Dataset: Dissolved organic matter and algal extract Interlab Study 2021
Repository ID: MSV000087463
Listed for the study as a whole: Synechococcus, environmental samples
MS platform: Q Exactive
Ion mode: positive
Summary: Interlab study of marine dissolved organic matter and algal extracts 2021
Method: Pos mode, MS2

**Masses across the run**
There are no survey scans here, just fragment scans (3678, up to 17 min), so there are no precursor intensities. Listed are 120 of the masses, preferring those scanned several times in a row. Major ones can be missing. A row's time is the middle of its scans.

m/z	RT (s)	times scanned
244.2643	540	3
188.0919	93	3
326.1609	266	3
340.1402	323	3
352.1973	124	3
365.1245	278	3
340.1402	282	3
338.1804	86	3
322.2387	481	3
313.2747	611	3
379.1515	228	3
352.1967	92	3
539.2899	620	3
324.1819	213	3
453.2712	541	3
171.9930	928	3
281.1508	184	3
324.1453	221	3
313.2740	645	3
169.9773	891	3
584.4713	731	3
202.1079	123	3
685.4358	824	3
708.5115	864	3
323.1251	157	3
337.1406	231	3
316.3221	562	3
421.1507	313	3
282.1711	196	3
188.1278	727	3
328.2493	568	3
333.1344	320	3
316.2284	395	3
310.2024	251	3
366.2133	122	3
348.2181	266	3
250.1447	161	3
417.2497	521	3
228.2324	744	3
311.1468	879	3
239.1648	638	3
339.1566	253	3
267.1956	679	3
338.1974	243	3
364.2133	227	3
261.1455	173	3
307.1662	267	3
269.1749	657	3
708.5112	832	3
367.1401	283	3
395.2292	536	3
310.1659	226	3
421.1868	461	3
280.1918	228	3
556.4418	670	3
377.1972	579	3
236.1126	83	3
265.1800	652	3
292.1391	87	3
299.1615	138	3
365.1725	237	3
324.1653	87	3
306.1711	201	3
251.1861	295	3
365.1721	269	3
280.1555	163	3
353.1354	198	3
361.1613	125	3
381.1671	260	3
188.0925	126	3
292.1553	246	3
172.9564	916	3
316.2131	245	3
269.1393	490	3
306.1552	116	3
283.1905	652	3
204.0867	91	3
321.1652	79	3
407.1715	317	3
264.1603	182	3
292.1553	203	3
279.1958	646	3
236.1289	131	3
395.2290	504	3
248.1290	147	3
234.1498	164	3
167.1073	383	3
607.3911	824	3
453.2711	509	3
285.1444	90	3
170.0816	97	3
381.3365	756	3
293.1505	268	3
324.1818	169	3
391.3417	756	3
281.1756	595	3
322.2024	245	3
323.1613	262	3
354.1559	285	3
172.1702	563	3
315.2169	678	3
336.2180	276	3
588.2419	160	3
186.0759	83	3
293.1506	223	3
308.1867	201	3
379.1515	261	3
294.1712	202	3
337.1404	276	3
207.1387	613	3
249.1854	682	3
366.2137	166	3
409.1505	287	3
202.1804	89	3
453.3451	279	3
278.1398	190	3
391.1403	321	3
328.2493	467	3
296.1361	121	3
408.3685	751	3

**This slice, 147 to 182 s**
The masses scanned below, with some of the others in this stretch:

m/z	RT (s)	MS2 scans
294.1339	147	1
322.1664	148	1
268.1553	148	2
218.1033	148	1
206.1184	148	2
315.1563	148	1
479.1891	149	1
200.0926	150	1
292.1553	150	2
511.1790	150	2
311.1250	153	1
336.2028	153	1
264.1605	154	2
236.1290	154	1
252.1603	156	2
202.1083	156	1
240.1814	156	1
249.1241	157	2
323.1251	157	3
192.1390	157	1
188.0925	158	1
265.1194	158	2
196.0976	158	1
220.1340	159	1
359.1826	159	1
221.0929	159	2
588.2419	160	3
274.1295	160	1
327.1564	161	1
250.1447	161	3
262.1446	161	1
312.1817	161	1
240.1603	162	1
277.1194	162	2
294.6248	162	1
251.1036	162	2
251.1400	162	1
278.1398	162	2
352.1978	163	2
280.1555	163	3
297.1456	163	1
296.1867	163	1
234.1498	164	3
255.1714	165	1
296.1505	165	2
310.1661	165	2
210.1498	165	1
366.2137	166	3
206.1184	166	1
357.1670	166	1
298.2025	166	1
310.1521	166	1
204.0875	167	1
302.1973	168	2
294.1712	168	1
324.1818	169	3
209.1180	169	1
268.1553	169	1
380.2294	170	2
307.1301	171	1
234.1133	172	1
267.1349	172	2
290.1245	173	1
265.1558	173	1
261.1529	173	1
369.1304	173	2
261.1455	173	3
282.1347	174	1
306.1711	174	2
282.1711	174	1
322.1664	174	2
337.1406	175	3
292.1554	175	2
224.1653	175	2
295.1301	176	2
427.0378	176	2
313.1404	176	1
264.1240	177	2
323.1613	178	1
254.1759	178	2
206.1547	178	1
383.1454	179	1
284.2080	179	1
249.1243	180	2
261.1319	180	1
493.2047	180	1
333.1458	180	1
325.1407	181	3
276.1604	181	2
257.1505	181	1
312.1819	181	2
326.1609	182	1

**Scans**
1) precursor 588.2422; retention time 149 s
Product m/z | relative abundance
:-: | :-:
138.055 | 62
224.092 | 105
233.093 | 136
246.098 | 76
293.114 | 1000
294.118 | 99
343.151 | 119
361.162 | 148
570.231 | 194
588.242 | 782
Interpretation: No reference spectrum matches. Formula candidates: C23H43NO14P+ 0.42; C28H39NNaO11+ 0.40; C25H38N3O13+ 0.15. Neutral losses: H2O to 570.231.

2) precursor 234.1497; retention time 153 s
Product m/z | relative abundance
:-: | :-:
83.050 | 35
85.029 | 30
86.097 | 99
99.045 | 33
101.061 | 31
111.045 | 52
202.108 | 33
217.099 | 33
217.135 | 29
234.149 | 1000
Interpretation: Ion formula C14H20NO2+; adduct and structure open.
Peak formulas, by exact mass: m/z 234.149 C14H20NO2+ (precursor); m/z 111.045 C6H7O2+; m/z 101.061 C5H9O2+; m/z 99.045 C5H7O2+; m/z 86.097 C5H12N+; m/z 85.029 C4H5O2+; m/z 83.050 C5H7O+

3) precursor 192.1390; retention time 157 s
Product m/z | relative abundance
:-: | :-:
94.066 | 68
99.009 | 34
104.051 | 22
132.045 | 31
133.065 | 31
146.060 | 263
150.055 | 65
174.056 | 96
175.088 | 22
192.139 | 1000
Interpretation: Ion C12H18NO+, likely [M+H]+ of C12H17NO; structure open.

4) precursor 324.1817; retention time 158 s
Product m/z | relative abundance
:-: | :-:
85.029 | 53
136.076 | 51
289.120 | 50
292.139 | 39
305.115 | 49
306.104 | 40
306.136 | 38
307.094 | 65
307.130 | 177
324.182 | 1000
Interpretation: Ion formula probably C15H27NNaO5+. Another ion of the same compound would help confirm this.

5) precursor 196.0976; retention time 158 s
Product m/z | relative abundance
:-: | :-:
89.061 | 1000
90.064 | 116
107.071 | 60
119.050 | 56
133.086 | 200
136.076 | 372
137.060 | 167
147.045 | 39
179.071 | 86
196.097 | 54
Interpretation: [M+H]+ of C10H13NO3; best candidate, uncertain: Tyrosine methyl ester, COC(=O)C(N)Cc1ccc(O)cc1.
Peak formulas, by exact mass: m/z 196.097 C10H14NO3+ (precursor); m/z 179.071 C10H11O3+ loss of NH3; m/z 137.060 C8H9O2+ loss of C2H5NO; m/z 136.076 C8H10NO+ loss of C2H4O2; m/z 119.050 C8H7O+ loss of C2H7NO2; m/z 107.071 C4H11O3+ loss of C6H3N; m/z 89.061 C4H9O2+
Candidates for C10H13NO3 [M+H]+, with the chance of each: 59% Tyrosine methyl ester, COC(=O)C(N)Cc1ccc(O)cc1; 41% something else

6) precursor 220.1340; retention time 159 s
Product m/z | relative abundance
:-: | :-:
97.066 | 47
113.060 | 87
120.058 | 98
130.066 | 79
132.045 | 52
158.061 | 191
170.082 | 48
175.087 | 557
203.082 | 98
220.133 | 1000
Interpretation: Ion C13H18NO2+, likely [M+H]+ of C13H17NO2; structure open.

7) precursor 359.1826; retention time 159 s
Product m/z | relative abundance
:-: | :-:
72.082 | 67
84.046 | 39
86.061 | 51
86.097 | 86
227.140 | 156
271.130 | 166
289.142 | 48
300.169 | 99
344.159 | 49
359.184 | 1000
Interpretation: Ion C16H27N2O7+, likely [M+H]+ of C16H26N2O7; structure open.
Peak formulas, by exact mass: m/z 359.184 C16H27N2O7+ (precursor); m/z 344.159 C15H24N2O7+•; m/z 300.169 C14H24N2O5+•; m/z 289.142 C12H21N2O6+ loss of C4H6O; m/z 271.130 C12H19N2O5+ loss of C4H8O2; m/z 227.140 C11H19N2O3+; m/z 86.097 C5H12N+; m/z 86.061 C4H8NO+; m/z 84.046 C4H6NO+; m/z 72.082 C4H10N+

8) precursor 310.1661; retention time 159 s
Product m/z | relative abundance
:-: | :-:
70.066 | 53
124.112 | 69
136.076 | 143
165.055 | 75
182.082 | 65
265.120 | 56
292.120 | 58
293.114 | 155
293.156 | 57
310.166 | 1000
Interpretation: Ion formula probably C16H24NO5+.
Peak formulas, by exact mass: m/z 310.166 C16H24NO5+ (precursor); m/z 182.082 C9H12NO3+; m/z 165.055 C9H9O3+; m/z 136.076 C8H10NO+; m/z 124.112 C8H14N+; m/z 70.066 C4H8N+

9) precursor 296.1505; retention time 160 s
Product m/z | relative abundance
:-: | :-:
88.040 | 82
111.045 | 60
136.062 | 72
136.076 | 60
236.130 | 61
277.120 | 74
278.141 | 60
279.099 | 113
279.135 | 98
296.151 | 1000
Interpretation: Ion formula probably C15H22NO5+. This scan alone may not settle the call.
Peak formulas, by exact mass: m/z 296.151 C15H22NO5+ (precursor); m/z 278.141 C15H20NO4+ loss of H2O; m/z 236.130 C13H18NO3+ loss of C2H4O2; m/z 136.076 C8H10NO+; m/z 136.062 C4H10NO4+; m/z 111.045 C6H7O2+; m/z 88.040 C3H6NO2+

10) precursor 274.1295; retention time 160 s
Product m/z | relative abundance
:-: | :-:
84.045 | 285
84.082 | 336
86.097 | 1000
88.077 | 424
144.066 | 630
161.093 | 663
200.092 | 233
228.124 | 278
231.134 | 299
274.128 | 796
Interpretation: Ion C12H20NO6+, likely [M+H]+ of C12H19NO6; structure open.
Peak formulas, by exact mass: m/z 274.128 C12H20NO6+ (precursor); m/z 228.124 C11H18NO4+ loss of CH2O2; m/z 200.092 C9H14NO4+ loss of C3H6O2; m/z 144.066 C6H10NO3+; m/z 88.077 C4H10NO+; m/z 86.097 C5H12N+; m/z 84.082 C5H10N+; m/z 84.045 C4H6NO+

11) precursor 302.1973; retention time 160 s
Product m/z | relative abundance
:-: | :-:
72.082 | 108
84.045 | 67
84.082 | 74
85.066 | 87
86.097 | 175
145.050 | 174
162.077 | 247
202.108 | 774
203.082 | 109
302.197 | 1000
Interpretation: Ion C15H28NO5+, likely [M+H]+ of C15H27NO5; structure open.
Peak formulas, by exact mass: m/z 302.197 C15H28NO5+ (precursor); m/z 202.108 C9H16NO4+; m/z 162.077 C6H12NO4+; m/z 145.050 C6H9O4+; m/z 86.097 C5H12N+; m/z 85.066 C5H9O+; m/z 84.082 C5H10N+; m/z 84.045 C4H6NO+; m/z 72.082 C4H10N+

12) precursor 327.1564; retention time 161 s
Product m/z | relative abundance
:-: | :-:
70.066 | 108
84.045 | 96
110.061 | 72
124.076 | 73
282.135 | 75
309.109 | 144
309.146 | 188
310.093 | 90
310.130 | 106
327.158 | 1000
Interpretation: Ion C15H23N2O6+, likely [M+H]+ of C15H22N2O6; structure open.
Peak formulas, by exact mass: m/z 327.158 C15H23N2O6+ (precursor); m/z 310.130 C15H20NO6+ loss of NH3; m/z 309.146 C15H21N2O5+ loss of H2O; m/z 282.135 C14H20NO5+ loss of CH3NO; m/z 124.076 C7H10NO+; m/z 110.061 C6H8NO+; m/z 84.045 C4H6NO+; m/z 70.066 C4H8N+

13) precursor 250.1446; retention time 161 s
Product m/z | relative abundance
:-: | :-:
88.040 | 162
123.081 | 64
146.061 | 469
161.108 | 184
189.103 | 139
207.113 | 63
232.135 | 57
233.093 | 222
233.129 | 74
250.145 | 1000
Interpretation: Ion formula C14H20NO3+; adduct and structure open.
Peak formulas, by exact mass: m/z 250.145 C14H20NO3+ (precursor); m/z 232.135 C14H18NO2+ loss of H2O; m/z 146.061 C9H8NO+; m/z 88.040 C3H6NO2+

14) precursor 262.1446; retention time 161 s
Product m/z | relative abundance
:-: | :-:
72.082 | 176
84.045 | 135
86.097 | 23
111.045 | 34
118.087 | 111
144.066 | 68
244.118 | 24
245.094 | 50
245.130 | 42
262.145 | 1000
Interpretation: Ion formula C15H20NO3+; adduct and structure open.
Peak formulas, by exact mass: m/z 262.145 C15H20NO3+ (precursor); m/z 144.066 C6H10NO3+; m/z 118.087 C5H12NO2+; m/z 111.045 C6H7O2+; m/z 86.097 C5H12N+; m/z 84.045 C4H6NO+; m/z 72.082 C4H10N+

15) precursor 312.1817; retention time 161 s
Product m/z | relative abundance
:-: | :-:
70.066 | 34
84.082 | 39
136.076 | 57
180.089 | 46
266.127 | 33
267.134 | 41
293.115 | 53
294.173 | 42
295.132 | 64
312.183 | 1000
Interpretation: Ion formula probably C16H26NO5+.
Peak formulas, by exact mass: m/z 312.183 C16H26NO5+ (precursor); m/z 294.173 C16H24NO4+ loss of H2O; m/z 136.076 C8H10NO+; m/z 84.082 C5H10N+; m/z 70.066 C4H8N+

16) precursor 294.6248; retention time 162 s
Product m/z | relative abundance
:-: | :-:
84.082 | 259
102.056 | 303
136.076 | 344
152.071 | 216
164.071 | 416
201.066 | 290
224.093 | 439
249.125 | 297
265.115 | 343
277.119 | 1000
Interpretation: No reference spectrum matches. No formula scored well. Low-mass fragments fit 84.082 C5H10N+. Commonly read as 84.082 (lysine or pipecolate immonium), though other structures fit.

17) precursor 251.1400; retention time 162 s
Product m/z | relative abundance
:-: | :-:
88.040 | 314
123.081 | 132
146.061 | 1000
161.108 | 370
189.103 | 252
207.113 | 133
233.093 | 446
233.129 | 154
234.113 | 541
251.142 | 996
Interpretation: Ion formula C13H19N2O3+; adduct and structure open.
Peak formulas, by exact mass: m/z 251.142 C13H19N2O3+ (precursor); m/z 234.113 C13H16NO3+ loss of NH3; m/z 233.129 C13H17N2O2+ loss of H2O; m/z 207.113 C11H15N2O2+ loss of C2H4O; m/z 189.103 C11H13N2O+ loss of C2H6O2; m/z 161.108 C10H13N2+ loss of C3H6O3; m/z 146.061 C9H8NO+; m/z 88.040 C3H6NO2+

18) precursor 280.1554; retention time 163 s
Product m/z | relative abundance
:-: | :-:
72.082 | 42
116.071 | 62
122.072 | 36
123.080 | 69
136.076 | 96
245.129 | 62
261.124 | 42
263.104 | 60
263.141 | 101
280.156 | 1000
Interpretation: Ion formula C15H22NO4+; adduct and structure open.

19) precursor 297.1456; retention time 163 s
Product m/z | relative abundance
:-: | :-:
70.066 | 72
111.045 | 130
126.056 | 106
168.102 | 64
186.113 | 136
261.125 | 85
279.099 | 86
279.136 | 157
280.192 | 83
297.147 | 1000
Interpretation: Ion formula C14H21N2O5+; adduct and structure open.
Peak formulas, by exact mass: m/z 297.147 C14H21N2O5+ (precursor); m/z 279.136 C14H19N2O4+ loss of H2O; m/z 261.125 C14H17N2O3+ loss of 2 H2O; m/z 186.113 C9H16NO3+; m/z 168.102 C9H14NO2+; m/z 126.056 C6H8NO2+; m/z 111.045 C6H7O2+; m/z 70.066 C4H8N+

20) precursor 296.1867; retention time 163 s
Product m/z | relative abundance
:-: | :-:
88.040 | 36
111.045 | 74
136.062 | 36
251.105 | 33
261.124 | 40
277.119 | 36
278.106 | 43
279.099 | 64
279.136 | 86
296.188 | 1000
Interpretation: Ion formula C16H26NO4+; adduct and structure open. This scan alone may not settle the call.

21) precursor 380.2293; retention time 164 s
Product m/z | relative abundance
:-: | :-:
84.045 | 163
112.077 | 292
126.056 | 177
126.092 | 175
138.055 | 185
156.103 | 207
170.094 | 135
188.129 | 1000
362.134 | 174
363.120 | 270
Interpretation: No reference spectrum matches. Formula candidates: C17H34NO8+ 0.60. Under C17H34NO8+: assigned ions: 188.129 C9H18NO3+, 156.103 C8H14NO2+.

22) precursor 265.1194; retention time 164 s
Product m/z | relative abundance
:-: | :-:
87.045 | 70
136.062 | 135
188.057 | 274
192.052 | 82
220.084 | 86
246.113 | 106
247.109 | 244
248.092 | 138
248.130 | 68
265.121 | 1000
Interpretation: Ion C13H17N2O4+, likely [M+H]+ of C13H16N2O4; structure open.
Peak formulas, by exact mass: m/z 265.121 C13H17N2O4+ (precursor); m/z 248.092 C13H14NO4+ loss of NH3; m/z 247.109 C13H15N2O3+ loss of H2O; m/z 87.045 C4H7O2+

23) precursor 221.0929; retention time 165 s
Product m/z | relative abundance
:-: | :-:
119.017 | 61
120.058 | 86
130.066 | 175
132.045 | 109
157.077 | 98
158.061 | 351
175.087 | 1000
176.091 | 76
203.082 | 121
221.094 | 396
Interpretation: Ion formula C11H13N2O3+; adduct and structure open.
Peak formulas, by exact mass: m/z 221.094 C11H13N2O3+ (precursor); m/z 203.082 C11H11N2O2+ loss of H2O; m/z 175.087 C10H11N2O+ loss of CH2O2; m/z 158.061 C10H8NO+ loss of CH5NO2; m/z 157.077 C10H9N2+ loss of CH2O2 + H2O; m/z 132.045 C8H6NO+ loss of C3H7NO2; m/z 130.066 C9H8N+ loss of C2H5NO3

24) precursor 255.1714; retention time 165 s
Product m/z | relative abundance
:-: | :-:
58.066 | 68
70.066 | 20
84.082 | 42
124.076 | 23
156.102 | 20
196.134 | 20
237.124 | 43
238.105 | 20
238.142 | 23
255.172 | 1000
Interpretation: Ion formula probably C13H23N2O3+.
Peak formulas, by exact mass: m/z 255.172 C13H23N2O3+ (precursor); m/z 196.134 C11H18NO2+ loss of C2H5NO; m/z 156.102 C8H14NO2+ loss of C5H9NO; m/z 124.076 C7H10NO+; m/z 84.082 C5H10N+; m/z 70.066 C4H8N+; m/z 58.066 C3H8N+

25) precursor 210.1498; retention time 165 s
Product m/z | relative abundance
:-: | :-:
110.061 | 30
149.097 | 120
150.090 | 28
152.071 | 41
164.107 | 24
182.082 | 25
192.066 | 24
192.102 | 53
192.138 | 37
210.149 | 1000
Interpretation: Ion C12H20NO2+, likely [M+H]+ of C12H19NO2; structure open.
Peak formulas, by exact mass: m/z 210.149 C12H20NO2+ (precursor); m/z 192.138 C12H18NO+ loss of H2O; m/z 164.107 C10H14NO+ loss of C2H6O; m/z 152.071 C8H10NO2+ loss of C4H10; m/z 149.097 C10H13O+ loss of C2H7NO; m/z 110.061 C6H8NO+

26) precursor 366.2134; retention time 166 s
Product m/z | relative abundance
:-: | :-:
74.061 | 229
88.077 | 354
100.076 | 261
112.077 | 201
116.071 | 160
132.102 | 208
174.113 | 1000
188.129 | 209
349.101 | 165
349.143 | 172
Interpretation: Ion C16H32NO8+, likely [M+H]+ of C16H31NO8; structure open.
Peak formulas, by exact mass: m/z 188.129 C9H18NO3+; m/z 174.113 C8H16NO3+; m/z 132.102 C6H14NO2+; m/z 116.071 C5H10NO2+; m/z 112.077 C6H10NO+; m/z 100.076 C5H10NO+; m/z 88.077 C4H10NO+; m/z 74.061 C3H8NO+

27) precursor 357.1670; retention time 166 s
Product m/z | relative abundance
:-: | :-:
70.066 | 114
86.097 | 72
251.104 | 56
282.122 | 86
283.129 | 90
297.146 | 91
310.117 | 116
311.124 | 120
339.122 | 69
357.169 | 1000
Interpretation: Ion formula probably C16H25N2O7+.
Peak formulas, by exact mass: m/z 357.169 C16H25N2O7+ (precursor); m/z 311.124 C14H19N2O6+ loss of C2H6O; m/z 310.117 C14H18N2O6+•; m/z 297.146 C14H21N2O5+ loss of C2H4O2; m/z 283.129 C13H19N2O5+ loss of C3H6O2; m/z 282.122 C13H18N2O5+•; m/z 251.104 C12H15N2O4+; m/z 86.097 C5H12N+; m/z 70.066 C4H8N+

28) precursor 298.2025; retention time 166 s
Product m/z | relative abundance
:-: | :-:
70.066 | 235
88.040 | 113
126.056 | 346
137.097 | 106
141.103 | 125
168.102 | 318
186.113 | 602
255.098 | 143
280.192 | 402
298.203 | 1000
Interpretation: Ion C16H28NO4+, likely [M+H]+ of C16H27NO4; structure open.
Peak formulas, by exact mass: m/z 298.203 C16H28NO4+ (precursor); m/z 280.192 C16H26NO3+ loss of H2O; m/z 186.113 C9H16NO3+; m/z 168.102 C9H14NO2+; m/z 137.097 C9H13O+; m/z 126.056 C6H8NO2+; m/z 88.040 C3H6NO2+; m/z 70.066 C4H8N+

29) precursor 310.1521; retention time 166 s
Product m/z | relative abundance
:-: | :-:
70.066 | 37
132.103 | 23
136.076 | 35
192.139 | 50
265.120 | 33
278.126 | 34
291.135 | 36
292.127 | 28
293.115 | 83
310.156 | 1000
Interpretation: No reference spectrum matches. No formula scored well. Neutral losses: CH4O to 278.126. Low-mass fragments fit 70.066 C4H8N+. Commonly read as 70.066 (proline immonium), though other structures fit.

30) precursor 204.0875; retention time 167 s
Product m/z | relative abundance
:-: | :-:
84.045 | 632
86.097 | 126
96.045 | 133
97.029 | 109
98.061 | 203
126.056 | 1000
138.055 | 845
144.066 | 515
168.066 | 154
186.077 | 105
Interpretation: Likely N-acetylglucosamine, CC(=O)NC1C(O)OC(CO)C(O)C1O or a close isomer (C8H15NO6, [M+H-H2O]+).
Peak formulas, by exact mass: m/z 186.077 C8H12NO4+ loss of H2O; m/z 168.066 C8H10NO3+ loss of 2 H2O; m/z 144.066 C6H10NO3+ loss of C2H4O2; m/z 138.055 C7H8NO2+; m/z 126.056 C6H8NO2+ loss of C2H6O3; m/z 98.061 C5H8NO+; m/z 97.029 C5H5O2+; m/z 96.045 C5H6NO+; m/z 86.097 C5H12N+; m/z 84.045 C4H6NO+
Candidates for C8H15NO6 [M+H-H2O]+, with the chance of each: 22% N-acetylglucosamine, CC(=O)NC1C(O)OC(CO)C(O)C1O; 5% N-Acetyl-D-Mannosamine, CC(=O)NC(C=O)C(O)C(O)C(O)CO; 73% something else

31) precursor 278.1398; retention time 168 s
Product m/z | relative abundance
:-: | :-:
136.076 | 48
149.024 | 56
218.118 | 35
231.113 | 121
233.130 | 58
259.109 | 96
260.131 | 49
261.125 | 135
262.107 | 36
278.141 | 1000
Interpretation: Ion C15H20NO4+, likely [M+H]+ of C15H19NO4; structure open. This scan alone may not settle the call.
Peak formulas, by exact mass: m/z 278.141 C15H20NO4+ (precursor); m/z 262.107 C14H16NO4+ loss of CH4; m/z 260.131 C15H18NO3+ loss of H2O; m/z 218.118 C13H16NO2+ loss of C2H4O2; m/z 149.024 C8H5O3+; m/z 136.076 C8H10NO+

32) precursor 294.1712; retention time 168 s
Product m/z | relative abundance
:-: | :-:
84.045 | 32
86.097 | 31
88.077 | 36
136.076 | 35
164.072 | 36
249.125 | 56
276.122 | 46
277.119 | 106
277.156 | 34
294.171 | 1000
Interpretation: Ion formula probably C16H24NO4+. This spectrum alone may not be enough to confirm it.
Peak formulas, by exact mass: m/z 294.171 C16H24NO4+ (precursor); m/z 164.072 C9H10NO2+; m/z 136.076 C8H10NO+; m/z 88.077 C4H10NO+; m/z 86.097 C5H12N+; m/z 84.045 C4H6NO+

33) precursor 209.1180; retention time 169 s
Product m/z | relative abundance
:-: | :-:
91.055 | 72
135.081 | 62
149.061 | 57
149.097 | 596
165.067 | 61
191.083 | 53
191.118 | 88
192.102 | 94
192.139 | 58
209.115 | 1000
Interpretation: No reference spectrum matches. Formula candidates: C12H17O3+ 0.54. Under C12H17O3+: assigned ions: 149.097 C10H13O+, 149.061 C9H9O2+, 135.081 C9H11O+, 91.055 C7H7+. Neutral losses: C2H4O2 to 149.097.

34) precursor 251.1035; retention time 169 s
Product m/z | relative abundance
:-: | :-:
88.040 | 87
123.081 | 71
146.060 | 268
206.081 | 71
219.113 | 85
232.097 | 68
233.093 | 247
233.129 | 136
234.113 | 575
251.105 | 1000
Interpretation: Ion formula C12H15N2O4+; adduct and structure open.
Peak formulas, by exact mass: m/z 251.105 C12H15N2O4+ (precursor); m/z 233.093 C12H13N2O3+ loss of H2O; m/z 206.081 C11H12NO3+ loss of CH3NO; m/z 146.060 C9H8NO+; m/z 88.040 C3H6NO2+

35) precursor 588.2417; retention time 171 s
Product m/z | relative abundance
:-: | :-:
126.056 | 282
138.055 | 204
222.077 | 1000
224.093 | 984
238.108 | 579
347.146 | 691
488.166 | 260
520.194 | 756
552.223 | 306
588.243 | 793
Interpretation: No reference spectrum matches. No formula scored well. Neutral losses: 2 H2O to 552.223.

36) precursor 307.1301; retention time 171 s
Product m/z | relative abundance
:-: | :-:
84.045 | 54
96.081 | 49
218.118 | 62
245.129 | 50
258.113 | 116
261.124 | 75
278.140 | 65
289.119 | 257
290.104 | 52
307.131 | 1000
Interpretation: Ion C15H19N2O5+, likely [M+H]+ of C15H18N2O5; structure open.
Peak formulas, by exact mass: m/z 307.131 C15H19N2O5+ (precursor); m/z 290.104 C15H16NO5+ loss of NH3; m/z 289.119 C15H17N2O4+ loss of H2O; m/z 261.124 C14H17N2O3+ loss of CH2O2; m/z 245.129 C14H17N2O2+ loss of CH2O3; m/z 218.118 C13H16NO2+ loss of C2H3NO3; m/z 96.081 C6H10N+; m/z 84.045 C4H6NO+

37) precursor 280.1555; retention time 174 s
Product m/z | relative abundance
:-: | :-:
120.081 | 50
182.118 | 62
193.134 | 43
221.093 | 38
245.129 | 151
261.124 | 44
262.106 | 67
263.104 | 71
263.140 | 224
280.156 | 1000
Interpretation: Ion formula probably C15H22NO4+. This scan alone may not settle the call.

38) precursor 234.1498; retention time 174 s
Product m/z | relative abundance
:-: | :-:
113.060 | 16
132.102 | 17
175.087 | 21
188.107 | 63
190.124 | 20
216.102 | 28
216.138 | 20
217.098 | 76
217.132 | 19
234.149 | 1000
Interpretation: Ion formula C14H20NO2+; adduct and structure open.
Peak formulas, by exact mass: m/z 234.149 C14H20NO2+ (precursor); m/z 216.138 C14H18NO+ loss of H2O; m/z 190.124 C12H16NO+ loss of C2H4O; m/z 188.107 C12H14NO+ loss of C2H6O; m/z 132.102 C6H14NO2+; m/z 113.060 C6H9O2+

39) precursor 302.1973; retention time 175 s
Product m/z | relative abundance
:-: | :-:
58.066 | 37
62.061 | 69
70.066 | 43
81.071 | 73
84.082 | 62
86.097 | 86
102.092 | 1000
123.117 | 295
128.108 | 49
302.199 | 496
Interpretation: [M+H]+ of C15H27NO5; best candidate, uncertain: CC1(C)CC(OC(=O)CCC(=O)O)CC(C)(C)N1CCO.
Peak formulas, by exact mass: m/z 302.199 C15H28NO5+ (precursor); m/z 128.108 C7H14NO+; m/z 123.117 C9H15+; m/z 102.092 C5H12NO+; m/z 86.097 C5H12N+; m/z 84.082 C5H10N+; m/z 81.071 C6H9+; m/z 70.066 C4H8N+; m/z 62.061 C2H8NO+
Candidates for C15H27NO5 [M+H]+, with the chance of each: 62% CC1(C)CC(OC(=O)CCC(=O)O)CC(C)(C)N1CCO; 5% CC1(C)CC(O)CC(C)(C)N1CCOC(=O)CCC(=O)O; 4% CCON1C(C)(C)CC(OC(=O)CCC(=O)O)CC1(C)C; 3% CC(O)N1C(C)(C)CC(OC(=O)CCC(=O)O)CC1(C)C; 26% something else

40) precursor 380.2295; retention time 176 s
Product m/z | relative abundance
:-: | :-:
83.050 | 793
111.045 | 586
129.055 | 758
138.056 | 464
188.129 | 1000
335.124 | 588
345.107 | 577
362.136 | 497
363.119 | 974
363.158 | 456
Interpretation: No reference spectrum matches. No formula scored well. Low-mass fragments fit 83.050 C5H7O+.

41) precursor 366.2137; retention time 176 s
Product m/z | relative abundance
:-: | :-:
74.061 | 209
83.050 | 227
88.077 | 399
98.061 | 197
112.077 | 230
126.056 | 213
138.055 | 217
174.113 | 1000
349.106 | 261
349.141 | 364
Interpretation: Ion C16H32NO8+, likely [M+H]+ of C16H31NO8; structure open.
Peak formulas, by exact mass: m/z 174.113 C8H16NO3+; m/z 138.055 C7H8NO2+; m/z 126.056 C6H8NO2+; m/z 112.077 C6H10NO+; m/z 98.061 C5H8NO+; m/z 88.077 C4H10NO+; m/z 83.050 C5H7O+; m/z 74.061 C3H8NO+

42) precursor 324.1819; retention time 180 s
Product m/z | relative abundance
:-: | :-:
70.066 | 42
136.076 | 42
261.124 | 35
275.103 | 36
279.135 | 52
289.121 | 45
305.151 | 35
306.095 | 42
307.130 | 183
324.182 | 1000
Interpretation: Comes out with scan 39, and together they fit one molecule, C15H27NO5, as [M+H]+ there and [M+Na]+ here. From this scan alone: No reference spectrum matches. No formula scored well. Low-mass fragments fit 70.066 C4H8N+. Commonly read as 70.066 (proline immonium), though other structures fit.

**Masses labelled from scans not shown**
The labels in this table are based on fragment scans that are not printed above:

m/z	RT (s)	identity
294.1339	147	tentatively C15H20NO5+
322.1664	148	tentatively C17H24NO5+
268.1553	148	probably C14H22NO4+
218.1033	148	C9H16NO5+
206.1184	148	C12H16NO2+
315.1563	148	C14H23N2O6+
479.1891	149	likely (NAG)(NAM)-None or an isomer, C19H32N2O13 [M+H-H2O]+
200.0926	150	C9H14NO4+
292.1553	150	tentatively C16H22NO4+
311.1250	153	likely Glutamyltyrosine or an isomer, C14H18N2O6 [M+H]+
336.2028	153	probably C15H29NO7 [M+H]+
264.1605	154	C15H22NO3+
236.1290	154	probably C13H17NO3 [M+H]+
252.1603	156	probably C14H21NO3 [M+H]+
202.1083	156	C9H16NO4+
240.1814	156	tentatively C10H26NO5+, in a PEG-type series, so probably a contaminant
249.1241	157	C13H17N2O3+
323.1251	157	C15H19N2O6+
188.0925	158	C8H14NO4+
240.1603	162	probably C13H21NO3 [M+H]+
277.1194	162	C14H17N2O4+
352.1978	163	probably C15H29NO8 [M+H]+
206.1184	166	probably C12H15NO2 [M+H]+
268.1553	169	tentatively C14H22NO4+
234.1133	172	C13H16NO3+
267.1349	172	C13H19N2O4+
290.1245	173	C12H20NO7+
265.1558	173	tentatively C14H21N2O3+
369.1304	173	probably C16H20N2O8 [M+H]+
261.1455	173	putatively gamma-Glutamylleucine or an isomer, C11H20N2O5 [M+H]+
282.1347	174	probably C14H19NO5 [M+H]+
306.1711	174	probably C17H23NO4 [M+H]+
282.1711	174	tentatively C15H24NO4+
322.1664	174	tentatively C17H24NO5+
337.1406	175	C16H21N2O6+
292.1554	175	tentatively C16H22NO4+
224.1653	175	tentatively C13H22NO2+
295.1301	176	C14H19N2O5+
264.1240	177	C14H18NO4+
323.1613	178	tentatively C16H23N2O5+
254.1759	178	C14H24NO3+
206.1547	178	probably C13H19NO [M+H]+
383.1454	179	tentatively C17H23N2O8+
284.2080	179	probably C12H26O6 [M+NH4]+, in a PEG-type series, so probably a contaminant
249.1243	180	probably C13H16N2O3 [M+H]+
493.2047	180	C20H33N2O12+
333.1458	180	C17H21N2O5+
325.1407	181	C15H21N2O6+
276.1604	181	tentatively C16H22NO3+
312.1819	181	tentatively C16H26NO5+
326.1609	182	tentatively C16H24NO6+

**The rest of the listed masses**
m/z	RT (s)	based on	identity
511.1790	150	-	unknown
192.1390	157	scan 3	probably C12H17NO [M+H]+
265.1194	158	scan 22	probably C13H16N2O4 [M+H]+
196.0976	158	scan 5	tentatively Tyrosine methyl ester, C10H13NO3 [M+H]+
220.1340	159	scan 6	probably C13H17NO2 [M+H]+
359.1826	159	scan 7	probably C16H26N2O7 [M+H]+
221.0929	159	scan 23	C11H13N2O3+
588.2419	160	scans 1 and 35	unknown
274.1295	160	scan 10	probably C12H19NO6 [M+H]+
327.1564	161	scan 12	probably C15H22N2O6 [M+H]+
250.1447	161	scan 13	C14H20NO3+
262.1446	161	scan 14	C15H20NO3+
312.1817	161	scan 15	tentatively C16H26NO5+
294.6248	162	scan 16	unknown
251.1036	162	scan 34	C12H15N2O4+
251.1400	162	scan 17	C13H19N2O3+
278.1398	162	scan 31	probably C15H19NO4 [M+H]+
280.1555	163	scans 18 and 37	probably C15H22NO4+
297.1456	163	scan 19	C14H21N2O5+
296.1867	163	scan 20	probably C16H26NO4+
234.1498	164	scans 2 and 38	C14H20NO2+
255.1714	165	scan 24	tentatively C13H23N2O3+
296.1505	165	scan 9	tentatively C15H22NO5+
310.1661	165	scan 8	tentatively C16H24NO5+
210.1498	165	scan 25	probably C12H19NO2 [M+H]+
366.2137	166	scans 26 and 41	probably C16H31NO8 [M+H]+
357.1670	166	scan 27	tentatively C16H25N2O7+
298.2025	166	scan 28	probably C16H27NO4 [M+H]+
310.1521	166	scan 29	unknown
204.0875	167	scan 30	likely N-acetylglucosamine or an isomer, C8H15NO6 [M+H-H2O]+
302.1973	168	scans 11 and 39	tentatively CC1(C)CC(OC(=O)CCC(=O)O)CC(C)(C)N1CCO, C15H27NO5 [M+H]+, usually a lab contaminant
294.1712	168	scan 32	tentatively C16H24NO4+
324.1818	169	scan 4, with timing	probably [M+Na]+ of the molecule that gives 302.1973 (tentatively CC1(C)CC(OC(=O)CCC(=O)O)CC(C)(C)N1CCO), usually a lab contaminant
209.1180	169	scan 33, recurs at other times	unknown (perhaps background, or a peak's tail)
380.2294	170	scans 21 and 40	unknown
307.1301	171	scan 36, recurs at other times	probably C15H18N2O5 [M+H]+ (perhaps background, or a peak's tail)
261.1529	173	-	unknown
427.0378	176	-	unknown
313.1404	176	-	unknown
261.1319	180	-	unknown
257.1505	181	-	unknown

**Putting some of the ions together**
- At 168 s, 2 masses probably come from one molecule, tentatively CC1(C)CC(OC(=O)CCC(=O)O)CC(C)(C)N1CCO (C15H27NO5), usually a lab contaminant: 302.1973 [M+H]+ and 324.1818 [M+Na]+.